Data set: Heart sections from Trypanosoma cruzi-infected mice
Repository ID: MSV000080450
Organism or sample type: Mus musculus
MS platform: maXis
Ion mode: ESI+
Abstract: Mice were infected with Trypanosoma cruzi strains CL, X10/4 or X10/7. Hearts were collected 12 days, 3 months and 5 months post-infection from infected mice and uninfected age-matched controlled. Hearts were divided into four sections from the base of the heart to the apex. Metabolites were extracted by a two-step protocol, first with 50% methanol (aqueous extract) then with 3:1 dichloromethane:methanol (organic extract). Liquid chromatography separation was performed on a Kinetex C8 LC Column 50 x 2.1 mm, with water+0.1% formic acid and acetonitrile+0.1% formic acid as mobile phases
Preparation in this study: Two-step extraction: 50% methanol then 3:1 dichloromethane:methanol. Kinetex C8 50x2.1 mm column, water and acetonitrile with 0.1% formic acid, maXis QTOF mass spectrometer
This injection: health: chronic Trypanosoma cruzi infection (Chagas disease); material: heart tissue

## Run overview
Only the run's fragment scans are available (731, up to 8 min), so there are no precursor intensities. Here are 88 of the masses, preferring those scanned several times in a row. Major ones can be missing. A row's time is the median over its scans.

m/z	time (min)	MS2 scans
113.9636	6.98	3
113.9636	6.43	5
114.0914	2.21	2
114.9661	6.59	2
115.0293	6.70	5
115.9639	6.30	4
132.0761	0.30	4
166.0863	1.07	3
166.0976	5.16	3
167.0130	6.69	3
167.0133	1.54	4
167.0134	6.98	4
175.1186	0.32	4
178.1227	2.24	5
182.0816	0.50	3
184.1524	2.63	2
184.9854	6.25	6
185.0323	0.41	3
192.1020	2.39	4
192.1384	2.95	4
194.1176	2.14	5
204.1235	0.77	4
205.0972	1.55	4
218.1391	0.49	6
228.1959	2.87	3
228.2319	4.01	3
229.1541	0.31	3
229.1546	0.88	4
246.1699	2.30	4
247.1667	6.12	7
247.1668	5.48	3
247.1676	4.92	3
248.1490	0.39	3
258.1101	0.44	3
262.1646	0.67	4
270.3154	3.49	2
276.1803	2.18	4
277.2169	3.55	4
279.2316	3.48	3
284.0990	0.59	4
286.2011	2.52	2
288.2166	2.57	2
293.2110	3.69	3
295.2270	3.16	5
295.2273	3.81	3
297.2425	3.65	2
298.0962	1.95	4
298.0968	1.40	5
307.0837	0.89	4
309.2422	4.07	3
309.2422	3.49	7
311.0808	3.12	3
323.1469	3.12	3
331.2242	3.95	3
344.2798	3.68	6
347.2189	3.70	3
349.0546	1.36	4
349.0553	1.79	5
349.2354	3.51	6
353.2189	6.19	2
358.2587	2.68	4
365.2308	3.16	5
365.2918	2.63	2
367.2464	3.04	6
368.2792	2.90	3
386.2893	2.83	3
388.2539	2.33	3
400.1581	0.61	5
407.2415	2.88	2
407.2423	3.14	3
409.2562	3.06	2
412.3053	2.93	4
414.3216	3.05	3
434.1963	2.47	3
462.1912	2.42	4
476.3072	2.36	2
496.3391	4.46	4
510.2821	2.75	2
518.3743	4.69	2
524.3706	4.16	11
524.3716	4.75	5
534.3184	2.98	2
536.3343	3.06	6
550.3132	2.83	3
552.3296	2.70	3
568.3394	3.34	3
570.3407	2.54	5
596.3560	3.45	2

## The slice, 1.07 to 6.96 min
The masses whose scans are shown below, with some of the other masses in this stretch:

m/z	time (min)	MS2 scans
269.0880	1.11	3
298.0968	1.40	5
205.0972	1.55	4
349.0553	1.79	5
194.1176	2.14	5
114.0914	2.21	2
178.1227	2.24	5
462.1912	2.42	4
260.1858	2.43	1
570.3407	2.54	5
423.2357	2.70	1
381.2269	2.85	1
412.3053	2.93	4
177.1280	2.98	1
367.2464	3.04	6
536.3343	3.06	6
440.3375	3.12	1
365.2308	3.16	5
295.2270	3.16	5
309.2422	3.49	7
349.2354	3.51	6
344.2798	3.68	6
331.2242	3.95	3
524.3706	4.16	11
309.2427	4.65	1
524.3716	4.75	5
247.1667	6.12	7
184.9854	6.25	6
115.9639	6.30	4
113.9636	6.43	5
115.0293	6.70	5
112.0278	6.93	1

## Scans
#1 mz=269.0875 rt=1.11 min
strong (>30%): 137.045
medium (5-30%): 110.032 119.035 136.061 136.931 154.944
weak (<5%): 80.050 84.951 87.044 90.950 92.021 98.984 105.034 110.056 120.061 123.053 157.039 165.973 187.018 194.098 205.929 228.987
C10H13N4O5+; most likely C10H12N4O5 as [M+H]+. No structure assigned. Likely class: Purine nucleosides.
Assigned peaks:
  137.045: C5H5N4O+
  136.061: C4H10NO4+
Possible structures for C10H12N4O5 [M+H]+ (probability):
  Allopurinol riboside, OCC1OC(n2ncc3c(O)ncnc32)C(O)C1O, p=0.26
  Inosine, O=c1nc[nH]c2c1ncn2C1OC(CO)C(O)C1O, p=0.14
  none of these, p=0.60

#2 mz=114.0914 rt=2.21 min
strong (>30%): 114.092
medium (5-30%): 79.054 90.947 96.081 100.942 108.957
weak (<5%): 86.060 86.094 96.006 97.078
The ion is C6H12NO+.
Assigned peaks:
  114.092: C6H12NO+ precursor
  96.081: C6H10N+
  86.060: C4H8NO+
  79.054: C6H7+
Possible structures for C6H13NO2 [M+H-H2O]+ (probability):
  Aminocaproic acid, NCCCCCC(=O)O, p=0.18
  Leucine, CC(C)CC(N)C(=O)O, p=0.06
  none of these, p=0.76

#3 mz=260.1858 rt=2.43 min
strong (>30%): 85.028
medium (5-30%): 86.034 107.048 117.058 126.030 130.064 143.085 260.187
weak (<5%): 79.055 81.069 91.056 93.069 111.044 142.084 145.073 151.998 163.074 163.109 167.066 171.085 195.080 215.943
The ion is C13H26NO4+. Likely class: Fatty Acyls.
Assigned peaks:
  260.187: C13H26NO4+ precursor
  143.085: C11H11+
  130.064: C9H8N+
  107.048: C7H7O+
  85.028: C4H5O2+
  81.069: C6H9+
  79.055: C6H7+

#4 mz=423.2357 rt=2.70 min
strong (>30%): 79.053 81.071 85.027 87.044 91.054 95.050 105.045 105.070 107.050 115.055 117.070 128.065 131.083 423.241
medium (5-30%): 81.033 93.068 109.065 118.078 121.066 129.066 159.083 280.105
Ion formula probably C23H35O7+. Another ion of the same compound would help confirm this.
Assigned peaks:
  423.241: C23H35O7+ precursor
  121.066: C8H9O+
  117.070: C9H9+
  115.055: C9H7+
  109.065: C7H9O+
  107.050: C7H7O+
  105.070: C8H9+
  95.050: C6H7O+
  91.054: C7H7+
  87.044: C4H7O2+
  85.027: C4H5O2+
  81.071: C6H9+
  81.033: C5H5O+
  79.053: C6H7+

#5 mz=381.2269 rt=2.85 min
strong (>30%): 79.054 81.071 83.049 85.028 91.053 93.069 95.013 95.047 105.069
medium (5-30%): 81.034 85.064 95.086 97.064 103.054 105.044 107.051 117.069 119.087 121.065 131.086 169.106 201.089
Ion formula probably C21H33O6+.
Assigned peaks:
  201.089: C13H13O2+
  131.086: C10H11+
  121.065: C8H9O+
  119.087: C9H11+
  117.069: C9H9+
  105.069: C8H9+
  103.054: C8H7+
  97.064: C6H9O+
  95.086: C7H11+
  95.013: C5H3O2+
  93.069: C7H9+
  91.053: C7H7+
  85.064: C5H9O+
  85.028: C4H5O2+
  83.049: C5H7O+
  81.071: C6H9+
  81.034: C5H5O+
  79.054: C6H7+

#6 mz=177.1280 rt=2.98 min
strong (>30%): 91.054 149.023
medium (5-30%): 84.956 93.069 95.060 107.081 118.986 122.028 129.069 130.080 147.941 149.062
Ion formula probably C12H17O+. Another ion of the same compound would help confirm this. Some main peaks are unassigned, so the spectrum may be mixed.

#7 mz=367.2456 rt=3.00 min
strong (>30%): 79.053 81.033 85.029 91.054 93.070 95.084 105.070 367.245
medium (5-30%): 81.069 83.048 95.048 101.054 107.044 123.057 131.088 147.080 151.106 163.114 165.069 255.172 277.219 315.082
Ion formula probably C21H35O5+.
Assigned peaks:
  367.245: C21H35O5+ precursor
  255.172: C18H23O+
  165.069: C13H9+
  147.080: C10H11O+
  105.070: C8H9+
  95.084: C7H11+
  95.048: C6H7O+
  93.070: C7H9+
  91.054: C7H7+
  85.029: C4H5O2+
  83.048: C5H7O+
  81.069: C6H9+
  81.033: C5H5O+
  79.053: C6H7+

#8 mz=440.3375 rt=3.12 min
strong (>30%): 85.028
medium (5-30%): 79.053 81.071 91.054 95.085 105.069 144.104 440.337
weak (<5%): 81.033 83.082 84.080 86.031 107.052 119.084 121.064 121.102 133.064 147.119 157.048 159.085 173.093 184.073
The ion is C25H46NO5+.
Assigned peaks:
  440.337: C25H46NO5+ precursor
  121.064: C8H9O+
  105.069: C8H9+
  95.085: C7H11+
  91.054: C7H7+
  85.028: C4H5O2+
  81.071: C6H9+
  79.053: C6H7+

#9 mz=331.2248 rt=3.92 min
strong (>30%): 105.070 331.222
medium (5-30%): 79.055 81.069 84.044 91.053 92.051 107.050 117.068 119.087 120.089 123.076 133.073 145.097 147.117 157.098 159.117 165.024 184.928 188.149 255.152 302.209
The ion is C19H32NaO3+. Another ion of the same compound would help confirm this.
Assigned peaks:
  331.222: C19H32NaO3+ precursor
  159.117: C12H15+
  147.117: C11H15+
  119.087: C9H11+
  107.050: C7H7O+
  105.070: C8H9+
  81.069: C6H9+
  79.055: C6H7+

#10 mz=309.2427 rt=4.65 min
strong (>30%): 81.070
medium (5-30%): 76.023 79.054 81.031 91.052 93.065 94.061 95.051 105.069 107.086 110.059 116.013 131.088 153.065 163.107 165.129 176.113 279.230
The ion is C19H33O3+. A better scan would help confirm this.

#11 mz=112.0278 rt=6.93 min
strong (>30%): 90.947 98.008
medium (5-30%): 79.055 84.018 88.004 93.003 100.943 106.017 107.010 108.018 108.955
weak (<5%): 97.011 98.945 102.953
No annotation.

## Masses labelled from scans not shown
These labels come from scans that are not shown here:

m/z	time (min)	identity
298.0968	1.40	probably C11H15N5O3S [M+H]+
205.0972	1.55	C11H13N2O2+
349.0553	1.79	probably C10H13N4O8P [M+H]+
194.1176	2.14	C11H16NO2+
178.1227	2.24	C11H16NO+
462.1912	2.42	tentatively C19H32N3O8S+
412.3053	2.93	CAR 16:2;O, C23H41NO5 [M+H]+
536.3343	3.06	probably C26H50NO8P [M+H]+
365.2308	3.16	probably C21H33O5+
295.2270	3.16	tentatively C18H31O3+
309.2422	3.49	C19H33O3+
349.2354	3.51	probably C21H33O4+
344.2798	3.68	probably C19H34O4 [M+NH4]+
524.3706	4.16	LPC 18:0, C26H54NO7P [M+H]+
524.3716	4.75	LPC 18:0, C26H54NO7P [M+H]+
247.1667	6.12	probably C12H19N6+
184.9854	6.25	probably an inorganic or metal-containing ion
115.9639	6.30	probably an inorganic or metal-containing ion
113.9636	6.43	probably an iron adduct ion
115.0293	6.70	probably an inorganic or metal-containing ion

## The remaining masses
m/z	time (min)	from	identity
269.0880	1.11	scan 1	probably C10H12N4O5 [M+H]+
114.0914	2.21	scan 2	C6H12NO+
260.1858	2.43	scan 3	C13H26NO4+
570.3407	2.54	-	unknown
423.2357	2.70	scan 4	tentatively C23H35O7+
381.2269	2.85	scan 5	tentatively C21H33O6+
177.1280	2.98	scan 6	tentatively C12H17O+ (the spectrum may be mixed)
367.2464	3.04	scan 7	tentatively C21H35O5+
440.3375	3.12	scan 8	C25H46NO5+
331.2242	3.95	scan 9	probably C19H32NaO3+
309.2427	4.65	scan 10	probably C19H33O3+
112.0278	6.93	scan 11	unknown